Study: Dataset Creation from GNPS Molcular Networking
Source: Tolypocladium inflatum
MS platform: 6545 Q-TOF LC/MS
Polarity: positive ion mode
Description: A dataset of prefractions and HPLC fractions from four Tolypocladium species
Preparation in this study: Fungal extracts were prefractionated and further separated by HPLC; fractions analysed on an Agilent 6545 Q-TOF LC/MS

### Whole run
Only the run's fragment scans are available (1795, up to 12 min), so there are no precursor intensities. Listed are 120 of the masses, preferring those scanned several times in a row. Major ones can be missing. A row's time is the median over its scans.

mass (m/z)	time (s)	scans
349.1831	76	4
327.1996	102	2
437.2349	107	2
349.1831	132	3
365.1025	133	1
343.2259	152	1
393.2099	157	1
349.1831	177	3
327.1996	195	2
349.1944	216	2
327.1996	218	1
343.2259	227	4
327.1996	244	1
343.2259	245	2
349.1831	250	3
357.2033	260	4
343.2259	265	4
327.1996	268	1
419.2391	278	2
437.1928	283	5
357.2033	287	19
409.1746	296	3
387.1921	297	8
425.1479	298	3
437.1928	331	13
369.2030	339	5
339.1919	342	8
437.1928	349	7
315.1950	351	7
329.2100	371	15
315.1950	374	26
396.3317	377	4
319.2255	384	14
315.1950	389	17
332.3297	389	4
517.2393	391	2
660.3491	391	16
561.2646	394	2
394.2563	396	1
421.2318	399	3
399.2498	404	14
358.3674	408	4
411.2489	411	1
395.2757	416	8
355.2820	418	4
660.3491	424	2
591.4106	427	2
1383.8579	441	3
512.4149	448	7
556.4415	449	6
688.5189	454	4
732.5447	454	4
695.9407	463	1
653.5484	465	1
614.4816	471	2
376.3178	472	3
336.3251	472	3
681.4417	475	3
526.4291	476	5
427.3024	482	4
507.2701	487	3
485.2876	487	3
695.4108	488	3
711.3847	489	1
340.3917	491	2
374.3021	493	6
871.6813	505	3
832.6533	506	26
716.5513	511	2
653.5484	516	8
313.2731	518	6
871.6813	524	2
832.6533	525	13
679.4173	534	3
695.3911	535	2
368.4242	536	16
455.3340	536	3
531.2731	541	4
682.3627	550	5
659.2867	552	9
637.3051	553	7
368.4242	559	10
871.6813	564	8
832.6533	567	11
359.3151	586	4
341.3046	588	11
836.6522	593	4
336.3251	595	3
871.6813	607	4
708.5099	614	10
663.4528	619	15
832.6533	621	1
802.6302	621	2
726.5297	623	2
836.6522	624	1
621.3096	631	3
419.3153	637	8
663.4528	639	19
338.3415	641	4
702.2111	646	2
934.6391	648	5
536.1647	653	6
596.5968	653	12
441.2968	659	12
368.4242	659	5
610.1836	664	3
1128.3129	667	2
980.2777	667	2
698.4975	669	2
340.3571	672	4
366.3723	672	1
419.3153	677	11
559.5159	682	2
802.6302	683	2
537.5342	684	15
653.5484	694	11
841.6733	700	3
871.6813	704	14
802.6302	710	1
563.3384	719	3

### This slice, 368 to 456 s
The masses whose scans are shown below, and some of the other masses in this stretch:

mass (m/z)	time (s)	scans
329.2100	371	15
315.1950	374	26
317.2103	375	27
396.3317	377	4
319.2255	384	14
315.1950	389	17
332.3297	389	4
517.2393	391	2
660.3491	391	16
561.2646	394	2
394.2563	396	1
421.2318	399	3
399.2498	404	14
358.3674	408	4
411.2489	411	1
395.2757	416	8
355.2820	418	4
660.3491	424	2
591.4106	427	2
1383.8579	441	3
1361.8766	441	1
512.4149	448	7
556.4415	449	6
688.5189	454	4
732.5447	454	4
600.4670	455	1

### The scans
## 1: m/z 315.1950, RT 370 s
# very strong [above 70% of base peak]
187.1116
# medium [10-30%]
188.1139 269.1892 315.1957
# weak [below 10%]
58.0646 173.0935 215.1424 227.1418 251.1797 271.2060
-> Tentatively CC(C)c1ccc2c(c1)C(=O)CC1C(C)(C(=O)O)CCCC21C or a related isomer (C20H26O3, [M+H]+).
Ranked candidates for C20H26O3 [M+H]+:
  20% CC(C)c1ccc2c(c1)C(=O)CC1C(C)(C(=O)O)CCCC21C
  80% not listed
Peak assignments:
  187.1116 C13H15O+ loss of C7H12O2
  215.1424 C15H19O+ loss of C5H8O2
  227.1418 C16H19O+ loss of C4H8O2
  251.1797 C19H23+ loss of CH2O2 + H2O
  269.1892 C19H25O+ loss of CH2O2
  271.2060 C19H27O+ loss of CO2
  315.1957 C20H27O3+ precursor

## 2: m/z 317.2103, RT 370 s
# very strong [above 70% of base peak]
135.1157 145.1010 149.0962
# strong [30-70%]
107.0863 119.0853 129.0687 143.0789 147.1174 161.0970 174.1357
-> Ion C20H29O3+, likely [M+H]+ of C20H28O3; structure open.

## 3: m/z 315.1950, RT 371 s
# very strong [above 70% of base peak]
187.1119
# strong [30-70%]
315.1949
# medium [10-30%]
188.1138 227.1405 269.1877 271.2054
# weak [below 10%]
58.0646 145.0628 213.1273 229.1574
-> Likely CC(C)c1ccc2c(c1)C(=O)CC1C(C)(C(=O)O)CCCC21C or a close isomer (C20H26O3, [M+H]+). Class: Prenol lipids.
Ranked candidates for C20H26O3 [M+H]+:
  43% CC(C)c1ccc2c(c1)C(=O)CC1C(C)(C(=O)O)CCCC21C
  8% CC(C)c1ccc2c(c1)C(=O)CC1C(C)(OC=O)CCCC21C
  49% not listed
Peak assignments:
  187.1119 C13H15O+ loss of C7H12O2
  213.1273 C15H17O+ loss of C5H10O2
  229.1574 C16H21O+ loss of C4H6O2
  271.2054 C19H27O+ loss of CO2
  315.1949 C20H27O3+ precursor

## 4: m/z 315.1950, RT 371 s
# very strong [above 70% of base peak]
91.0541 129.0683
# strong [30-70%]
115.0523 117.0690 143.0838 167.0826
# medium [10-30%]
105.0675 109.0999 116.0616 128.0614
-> Ion C20H27O3+, likely [M+H]+ of C20H26O3; structure open. Much of the strong signal is not assigned to this ion.

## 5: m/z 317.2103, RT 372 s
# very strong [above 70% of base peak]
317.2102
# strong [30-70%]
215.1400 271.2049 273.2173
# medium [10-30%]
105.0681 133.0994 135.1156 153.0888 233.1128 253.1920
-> Ion C20H29O3+, likely [M+H]+ of C20H28O3; structure open.

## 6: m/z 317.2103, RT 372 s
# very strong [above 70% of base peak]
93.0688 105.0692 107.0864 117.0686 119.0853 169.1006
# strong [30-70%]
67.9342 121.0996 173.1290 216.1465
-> The ion is C20H29O3+.

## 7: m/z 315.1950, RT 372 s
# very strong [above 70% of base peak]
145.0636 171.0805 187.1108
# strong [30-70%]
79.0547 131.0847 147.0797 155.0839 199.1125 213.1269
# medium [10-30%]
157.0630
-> Tentatively CC(C)c1ccc2c(c1)C(=O)CC1C(C)(C(=O)O)CCCC21C or a related isomer (C20H26O3, [M+H]+).
Ranked candidates for C20H26O3 [M+H]+:
  21% CC(C)c1ccc2c(c1)C(=O)CC1C(C)(C(=O)O)CCCC21C
  79% not listed
Peak assignments:
  79.0547 C6H7+
  131.0847 C10H11+ loss of C10H16O3
  147.0797 C10H11O+ loss of C10H16O2
  171.0805 C12H11O+ loss of C8H16O2
  187.1108 C13H15O+ loss of C7H12O2
  199.1125 C14H15O+ loss of C6H12O2
  213.1269 C15H17O+ loss of C5H10O2

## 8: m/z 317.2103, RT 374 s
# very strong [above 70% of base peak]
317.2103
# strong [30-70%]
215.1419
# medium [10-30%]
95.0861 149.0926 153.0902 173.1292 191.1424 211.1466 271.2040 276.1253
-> Ion C20H29O3+, likely [M+H]+ of C20H28O3; structure open.
Peak assignments:
  95.0861 C7H11+
  153.0902 C9H13O2+ loss of C11H16O
  191.1424 C13H19O+ loss of C7H10O2
  211.1466 C16H19+ loss of C4H10O3
  215.1419 C15H19O+ loss of C5H10O2
  271.2040 C19H27O+ loss of CH2O2
  317.2103 C20H29O3+ precursor

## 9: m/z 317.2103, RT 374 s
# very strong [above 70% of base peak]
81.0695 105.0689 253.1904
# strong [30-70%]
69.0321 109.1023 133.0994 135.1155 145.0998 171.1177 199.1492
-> The ion is C20H29O3+.

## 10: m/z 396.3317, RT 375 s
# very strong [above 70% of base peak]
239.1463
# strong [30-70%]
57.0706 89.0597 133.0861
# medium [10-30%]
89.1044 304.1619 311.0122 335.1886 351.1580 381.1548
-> Ion C20H46NO6+, likely [M+NH4]+ of C20H42O6; structure open. Much of the strong signal is not assigned to this ion.

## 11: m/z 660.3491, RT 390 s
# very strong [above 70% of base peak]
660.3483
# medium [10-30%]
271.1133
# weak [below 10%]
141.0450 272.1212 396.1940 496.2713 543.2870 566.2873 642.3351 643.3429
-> Formula C33H44F3N7O4 ([M+H]+), rings plus double bonds: 14. No structure assigned.
Peak assignments:
  642.3351 C33H43F3N7O3+ loss of H2O
  643.3429 C33H44F3N7O3+•
  660.3483 C33H45F3N7O4+ precursor

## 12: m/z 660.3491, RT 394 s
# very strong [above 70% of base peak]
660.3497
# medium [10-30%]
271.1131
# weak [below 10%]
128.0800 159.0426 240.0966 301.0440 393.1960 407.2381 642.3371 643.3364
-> Mass differences fit H2O to 642.3371.

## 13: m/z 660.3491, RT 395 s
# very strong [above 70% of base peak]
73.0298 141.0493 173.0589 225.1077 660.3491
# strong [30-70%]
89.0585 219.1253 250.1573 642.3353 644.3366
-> Best formula C36H46FN7O2S as [M+H]+; not identified further.
Peak assignments:
  141.0493 C3H10FN2OS+
  219.1253 C8H16FN4O2+
  642.3353 C36H45FN7OS+ loss of H2O
  660.3491 C36H47FN7O2S+ precursor

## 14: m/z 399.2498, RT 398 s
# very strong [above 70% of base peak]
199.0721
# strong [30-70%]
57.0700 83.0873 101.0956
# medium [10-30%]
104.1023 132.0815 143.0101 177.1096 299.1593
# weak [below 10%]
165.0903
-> Formula C18H39O7P, ion [M+H]+. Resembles Tri(butoxyethyl)phosphate (O(CCCC)CCOP(=O)(OCCOCCCC)OCCOCCCC) but not peak for peak; possibly an isomer.
Peak assignments:
  57.0700 C4H9+
  101.0956 C6H13O+
  143.0101 C2H8O5P+
  199.0721 C6H16O5P+

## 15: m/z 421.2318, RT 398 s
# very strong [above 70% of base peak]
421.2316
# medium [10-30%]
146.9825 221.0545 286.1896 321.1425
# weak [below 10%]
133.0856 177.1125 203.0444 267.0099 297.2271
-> Elutes with scan 14, and together they fit one molecule, C18H39O7P, as [M+H]+ there and [M+Na]+ here. Tentative: Tri(butoxyethyl)phosphate (C18H39O7P, [M+Na]+), CCCCOCCOP(=O)(OCCOCCCC)OCCOCCCC, or a close isomer.
Peak assignments:
  146.9825 C2H5NaO4P+
  203.0444 C6H13NaO4P+
  221.0545 C6H15NaO5P+
  321.1425 C12H27NaO6P+ loss of C6H12O
  421.2316 C18H39NaO7P+ precursor

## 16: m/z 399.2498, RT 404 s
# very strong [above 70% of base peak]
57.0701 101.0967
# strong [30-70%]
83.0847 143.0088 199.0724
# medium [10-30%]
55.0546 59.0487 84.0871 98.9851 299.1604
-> C18H39O7P, seen as [M+H]+. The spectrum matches Tri(butoxyethyl)phosphate, CCCCOCCOP(=O)(OCCOCCCC)OCCOCCCC (MSI level 2).
Peak assignments:
  55.0546 C4H7+
  57.0701 C4H9+
  59.0487 C3H7O+
  83.0847 C6H11+
  101.0967 C6H13O+
  199.0724 C6H16O5P+
  299.1604 C12H28O6P+ loss of C6H12O

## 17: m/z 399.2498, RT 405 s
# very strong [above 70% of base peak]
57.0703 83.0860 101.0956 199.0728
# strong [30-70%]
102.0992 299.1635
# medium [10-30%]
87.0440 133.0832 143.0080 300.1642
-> [M+H]+ of C18H39O7P; best candidate, uncertain: Tri(butoxyethyl)phosphate, CCCCOCCOP(=O)(OCCOCCCC)OCCOCCCC. This scan alone may not settle the call.
Ranked candidates for C18H39O7P [M+H]+:
  64% Tri(butoxyethyl)phosphate, CCCCOCCOP(=O)(OCCOCCCC)OCCOCCCC
  6% tris[2-(2-methylpropoxy)ethyl] phosphate, CC(C)COCCOP(=O)(OCCOCC(C)C)OCCOCC(C)C
  30% not listed
Peak assignments:
  57.0703 C4H9+
  83.0860 C6H11+
  87.0440 C4H7O2+
  101.0956 C6H13O+
  199.0728 C6H16O5P+

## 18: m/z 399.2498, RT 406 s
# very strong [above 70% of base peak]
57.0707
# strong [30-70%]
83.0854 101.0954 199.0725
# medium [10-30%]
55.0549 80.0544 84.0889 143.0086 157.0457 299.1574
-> C18H39O7P, seen as [M+H]+; assigned to Tri(butoxyethyl)phosphate, CCCCOCCOP(=O)(OCCOCCCC)OCCOCCCC.
Ranked candidates for C18H39O7P [M+H]+:
  93% Tri(butoxyethyl)phosphate, CCCCOCCOP(=O)(OCCOCCCC)OCCOCCCC
  7% not listed
Peak assignments:
  55.0549 C4H7+
  57.0707 C4H9+ (piece *CCCC)
  83.0854 C6H11+
  101.0954 C6H13O+ (piece *CCOCCCC)
  199.0725 C6H16O5P+

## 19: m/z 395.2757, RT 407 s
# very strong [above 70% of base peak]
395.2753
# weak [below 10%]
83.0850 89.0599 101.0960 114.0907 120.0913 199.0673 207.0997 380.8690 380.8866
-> By mass alone: 89.0599 C4H9O2+, 83.0850 C6H11+. Often a marker: 89.0599 (polyethylene glycol unit); isomers are possible.

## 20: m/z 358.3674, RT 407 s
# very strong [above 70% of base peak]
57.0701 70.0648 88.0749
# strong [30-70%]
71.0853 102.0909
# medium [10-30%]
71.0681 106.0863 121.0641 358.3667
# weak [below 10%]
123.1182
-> The ion is C22H48NO2+.
Peak assignments:
  57.0701 C4H9+
  71.0853 C5H11+
  358.3667 C22H48NO2+ precursor

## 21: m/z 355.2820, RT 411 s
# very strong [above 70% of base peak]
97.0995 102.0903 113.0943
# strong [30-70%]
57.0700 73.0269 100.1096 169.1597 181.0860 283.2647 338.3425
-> By mass alone: 57.0700 C4H9+.

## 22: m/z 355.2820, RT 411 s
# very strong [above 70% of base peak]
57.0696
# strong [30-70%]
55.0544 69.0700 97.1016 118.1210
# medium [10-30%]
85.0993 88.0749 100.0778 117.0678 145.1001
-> By mass alone: 97.1016 C7H13+, 88.0749 C4H10NO+, 69.0700 C5H9+, 57.0696 C4H9+, 55.0544 C4H7+.

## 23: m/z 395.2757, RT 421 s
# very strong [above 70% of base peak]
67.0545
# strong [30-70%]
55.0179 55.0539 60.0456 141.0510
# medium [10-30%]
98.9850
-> By mass alone: 67.0545 C5H7+, 55.0539 C4H7+, 55.0179 C3H3O+.

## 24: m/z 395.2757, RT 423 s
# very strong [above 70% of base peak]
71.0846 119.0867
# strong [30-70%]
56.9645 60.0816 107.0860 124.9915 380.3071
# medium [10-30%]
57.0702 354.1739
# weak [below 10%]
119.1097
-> By mass alone: 107.0860 C8H11+, 71.0846 C5H11+, 60.0816 C3H10N+, 57.0702 C4H9+.

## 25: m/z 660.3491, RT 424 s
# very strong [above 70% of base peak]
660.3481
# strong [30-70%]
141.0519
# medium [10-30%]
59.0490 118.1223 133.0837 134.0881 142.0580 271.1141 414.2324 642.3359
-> Mass differences fit H2O to 642.3359. By mass alone: 118.1223 C6H16NO+, 59.0490 C3H7O+.

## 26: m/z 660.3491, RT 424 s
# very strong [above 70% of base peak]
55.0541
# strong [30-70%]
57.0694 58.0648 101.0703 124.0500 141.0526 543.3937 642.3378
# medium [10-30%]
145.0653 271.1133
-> Mass differences fit H2O to 642.3378. By mass alone: 124.0500 C5H6N3O+, 101.0703 C4H9N2O+, 58.0648 C3H8N+, 57.0694 C4H9+, 55.0541 C4H7+. Formula candidates: C35H54N3O5S2+, score 0.10.

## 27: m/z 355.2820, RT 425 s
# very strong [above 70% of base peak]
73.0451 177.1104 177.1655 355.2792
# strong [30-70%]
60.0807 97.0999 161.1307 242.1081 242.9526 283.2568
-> By mass alone: 60.0807 C3H10N+.

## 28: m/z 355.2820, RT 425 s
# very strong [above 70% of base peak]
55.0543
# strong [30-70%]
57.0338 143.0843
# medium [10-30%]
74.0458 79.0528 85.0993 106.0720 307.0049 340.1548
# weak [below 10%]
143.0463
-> By mass alone: 57.0338 C3H5O+, 55.0543 C4H7+.

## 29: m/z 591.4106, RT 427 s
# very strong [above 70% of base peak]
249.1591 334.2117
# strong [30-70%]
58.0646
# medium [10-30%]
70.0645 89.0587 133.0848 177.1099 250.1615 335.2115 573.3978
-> Mass differences fit H2O to 573.3978. By mass alone: 89.0587 C4H9O2+, 70.0645 C4H8N+, 58.0646 C3H8N+. Often a marker: 89.0587 (polyethylene glycol unit), 70.0645 (proline immonium); isomers are possible.

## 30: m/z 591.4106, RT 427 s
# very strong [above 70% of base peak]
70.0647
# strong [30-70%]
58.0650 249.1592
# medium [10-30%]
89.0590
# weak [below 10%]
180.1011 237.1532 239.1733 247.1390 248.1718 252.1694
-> Ion formula probably C32H55N4O6+.
Peak assignments:
  58.0650 C3H8N+
  70.0647 C4H8N+
  180.1011 C10H14NO2+
  247.1390 C9H19N4O4+
  249.1592 C14H21N2O2+
  252.1694 C13H22N3O2+

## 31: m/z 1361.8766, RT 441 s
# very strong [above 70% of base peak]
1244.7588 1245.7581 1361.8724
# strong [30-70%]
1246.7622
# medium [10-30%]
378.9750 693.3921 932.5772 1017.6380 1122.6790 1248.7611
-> Ion formula probably C66H117N14O16+.
Peak assignments:
  1122.6790 C53H92N11O15+
  1244.7588 C60H102N13O15+ loss of C6H15NO
  1245.7581 C59H101N14O15+ loss of C7H16O
  1248.7611 C59H102N13O16+ loss of C7H15N
  1361.8724 C66H117N14O16+ precursor

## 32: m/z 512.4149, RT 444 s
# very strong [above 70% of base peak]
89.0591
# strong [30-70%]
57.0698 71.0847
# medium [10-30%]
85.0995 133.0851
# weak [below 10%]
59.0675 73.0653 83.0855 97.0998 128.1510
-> Tentatively Dodecylheptaglycol, CCCCCCCCCCCCOCCOCCOCCOCCOCCOCCOCCO or a related isomer (C26H54O8, [M+NH4]+).
Peak assignments:
  57.0698 C4H9+
  71.0847 C5H11+
  73.0653 C4H9O+
  83.0855 C6H11+
  89.0591 C4H9O2+
  133.0851 C6H13O3+

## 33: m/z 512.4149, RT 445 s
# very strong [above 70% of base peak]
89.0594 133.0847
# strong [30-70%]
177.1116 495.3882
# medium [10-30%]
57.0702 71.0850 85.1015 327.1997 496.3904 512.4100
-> Tentatively Dodecylheptaglycol, CCCCCCCCCCCCOCCOCCOCCOCCOCCOCCOCCO or a related isomer (C26H54O8, [M+NH4]+).
Peak assignments:
  57.0702 C4H9+
  71.0850 C5H11+
  85.1015 C6H13+
  89.0594 C4H9O2+
  177.1116 C8H17O4+
  327.1997 C14H31O8+ loss of C12H27N
  495.3882 C26H55O8+ loss of NH3
  512.4100 C26H58NO8+ precursor

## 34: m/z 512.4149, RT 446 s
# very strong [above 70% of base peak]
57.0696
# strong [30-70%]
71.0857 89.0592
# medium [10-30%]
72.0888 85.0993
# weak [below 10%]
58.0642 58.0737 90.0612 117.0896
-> Tentatively Dodecylheptaglycol, CCCCCCCCCCCCOCCOCCOCCOCCOCCOCCOCCO or a related isomer (C26H54O8, [M+NH4]+). Class: Organooxygen compounds.
Peak assignments:
  57.0696 C4H9+
  71.0857 C5H11+
  89.0592 C4H9O2+

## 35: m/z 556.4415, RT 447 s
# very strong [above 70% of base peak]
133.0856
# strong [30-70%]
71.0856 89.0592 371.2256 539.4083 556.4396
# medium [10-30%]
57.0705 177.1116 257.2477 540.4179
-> Tentatively Octaethylene glycol monododecyl ether, CCCCCCCCCCCCOCCOCCOCCOCCOCCOCCOCCOCCO or a related isomer (C28H58O9, [M+NH4]+).
Peak assignments:
  57.0705 C4H9+
  71.0856 C5H11+
  89.0592 C4H9O2+
  133.0856 C6H13O3+
  177.1116 C8H17O4+
  257.2477 C16H33O2+
  371.2256 C16H35O9+ loss of C12H27N
  556.4396 C28H62NO9+ precursor

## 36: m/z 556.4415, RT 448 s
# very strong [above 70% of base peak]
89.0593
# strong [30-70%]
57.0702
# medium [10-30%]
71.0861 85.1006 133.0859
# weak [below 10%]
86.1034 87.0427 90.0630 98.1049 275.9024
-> Likely Octaethylene glycol monododecyl ether, CCCCCCCCCCCCOCCOCCOCCOCCOCCOCCOCCOCCO or a close isomer (C28H58O9, [M+NH4]+).
Peak assignments:
  57.0702 C4H9+
  71.0861 C5H11+
  85.1006 C6H13+
  89.0593 C4H9O2+
  133.0859 C6H13O3+

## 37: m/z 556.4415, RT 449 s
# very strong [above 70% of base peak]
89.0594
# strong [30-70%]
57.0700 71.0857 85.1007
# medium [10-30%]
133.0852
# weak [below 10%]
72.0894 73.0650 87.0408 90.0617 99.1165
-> Likely Octaethylene glycol monododecyl ether, CCCCCCCCCCCCOCCOCCOCCOCCOCCOCCOCCOCCO or a close isomer (C28H58O9, [M+NH4]+).
Peak assignments:
  57.0700 C4H9+
  71.0857 C5H11+
  73.0650 C4H9O+
  85.1007 C6H13+
  89.0594 C4H9O2+
  99.1165 C7H15+
  133.0852 C6H13O3+

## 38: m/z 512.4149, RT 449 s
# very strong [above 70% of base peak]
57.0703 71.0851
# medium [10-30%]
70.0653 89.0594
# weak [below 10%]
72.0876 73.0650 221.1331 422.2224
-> Tentatively Dodecylheptaglycol, CCCCCCCCCCCCOCCOCCOCCOCCOCCOCCOCCO or a related isomer (C26H54O8, [M+NH4]+).
Peak assignments:
  57.0703 C4H9+
  71.0851 C5H11+
  73.0650 C4H9O+
  89.0594 C4H9O2+

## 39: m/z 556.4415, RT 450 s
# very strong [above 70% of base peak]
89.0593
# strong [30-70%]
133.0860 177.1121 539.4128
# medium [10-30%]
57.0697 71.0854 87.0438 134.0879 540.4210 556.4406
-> Tentatively Octaethylene glycol monododecyl ether, CCCCCCCCCCCCOCCOCCOCCOCCOCCOCCOCCOCCO or a related isomer (C28H58O9, [M+NH4]+). Class: Organooxygen compounds.
Peak assignments:
  57.0697 C4H9+
  71.0854 C5H11+
  87.0438 C4H7O2+
  89.0593 C4H9O2+
  133.0860 C6H13O3+
  177.1121 C8H17O4+
  539.4128 C28H59O9+ loss of NH3
  556.4406 C28H62NO9+ precursor

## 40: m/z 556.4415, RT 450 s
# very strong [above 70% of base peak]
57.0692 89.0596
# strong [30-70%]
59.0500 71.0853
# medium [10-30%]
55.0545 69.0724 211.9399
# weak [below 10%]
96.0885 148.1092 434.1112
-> Likely Octaethylene glycol monododecyl ether, CCCCCCCCCCCCOCCOCCOCCOCCOCCOCCOCCOCCO or a close isomer (C28H58O9, [M+NH4]+).
Peak assignments:
  55.0545 C4H7+
  57.0692 C4H9+
  59.0500 C3H7O+
  71.0853 C5H11+
  89.0596 C4H9O2+

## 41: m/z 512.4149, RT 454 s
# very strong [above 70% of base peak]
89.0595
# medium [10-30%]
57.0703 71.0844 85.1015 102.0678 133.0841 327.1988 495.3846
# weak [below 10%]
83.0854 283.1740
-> Tentatively Dodecylheptaglycol, CCCCCCCCCCCCOCCOCCOCCOCCOCCOCCOCCO or a related isomer (C26H54O8, [M+NH4]+).
Peak assignments:
  57.0703 C4H9+
  83.0854 C6H11+
  85.1015 C6H13+
  89.0595 C4H9O2+
  283.1740 C12H27O7+
  327.1988 C14H31O8+ loss of C12H27N

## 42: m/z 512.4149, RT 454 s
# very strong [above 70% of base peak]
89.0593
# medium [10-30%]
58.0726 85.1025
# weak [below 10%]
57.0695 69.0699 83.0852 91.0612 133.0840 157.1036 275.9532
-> Ion formula probably C26H58NO8+.
Ranked candidates for C26H54O8 [M+NH4]+:
  38% Dodecylheptaglycol, CCCCCCCCCCCCOCCOCCOCCOCCOCCOCCOCCO
  62% not listed
Peak assignments:
  57.0695 C4H9+
  69.0699 C5H9+
  83.0852 C6H11+
  89.0593 C4H9O2+

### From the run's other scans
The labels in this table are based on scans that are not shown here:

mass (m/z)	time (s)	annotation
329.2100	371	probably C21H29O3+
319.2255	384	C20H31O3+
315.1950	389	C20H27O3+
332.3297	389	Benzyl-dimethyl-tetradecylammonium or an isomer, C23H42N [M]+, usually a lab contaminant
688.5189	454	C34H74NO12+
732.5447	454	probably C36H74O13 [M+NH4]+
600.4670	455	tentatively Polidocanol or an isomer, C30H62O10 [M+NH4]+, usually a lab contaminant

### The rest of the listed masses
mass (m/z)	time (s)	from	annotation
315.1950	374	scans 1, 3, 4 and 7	likely CC(C)c1ccc2c(c1)C(=O)CC1C(C)(C(=O)O)CCCC21C or an isomer, C20H26O3 [M+H]+
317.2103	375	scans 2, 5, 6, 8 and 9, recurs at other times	probably C20H28O3 [M+H]+ (perhaps background, or a peak's tail)
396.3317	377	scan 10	probably C20H42O6 [M+NH4]+ (the spectrum may be mixed)
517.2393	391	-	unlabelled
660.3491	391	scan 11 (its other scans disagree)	probably C33H44F3N7O4 [M+H]+
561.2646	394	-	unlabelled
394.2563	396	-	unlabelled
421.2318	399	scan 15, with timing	probably [M+Na]+ of the molecule that gives 399.2498 (putatively Tri(butoxyethyl)phosphate), usually a lab contaminant
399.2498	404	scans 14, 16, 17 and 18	putatively Tri(butoxyethyl)phosphate, C18H39O7P [M+H]+, usually a lab contaminant
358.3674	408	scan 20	C22H48NO2+
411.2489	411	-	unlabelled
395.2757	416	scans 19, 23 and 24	unlabelled
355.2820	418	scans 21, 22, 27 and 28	unlabelled
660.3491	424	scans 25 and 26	unlabelled
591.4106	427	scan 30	tentatively C32H55N4O6+
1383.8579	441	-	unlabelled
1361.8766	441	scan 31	tentatively C66H117N14O16+
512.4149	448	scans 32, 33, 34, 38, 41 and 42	tentatively Dodecylheptaglycol or an isomer, C26H54O8 [M+NH4]+, usually a lab contaminant
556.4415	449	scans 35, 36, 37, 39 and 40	likely Octaethylene glycol monododecyl ether or an isomer, C28H58O9 [M+NH4]+, usually a lab contaminant

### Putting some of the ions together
- At 404 s, 2 masses probably come from one molecule, putatively Tri(butoxyethyl)phosphate (C18H39O7P), usually a lab contaminant: 399.2498 [M+H]+ and 421.2318 [M+Na]+.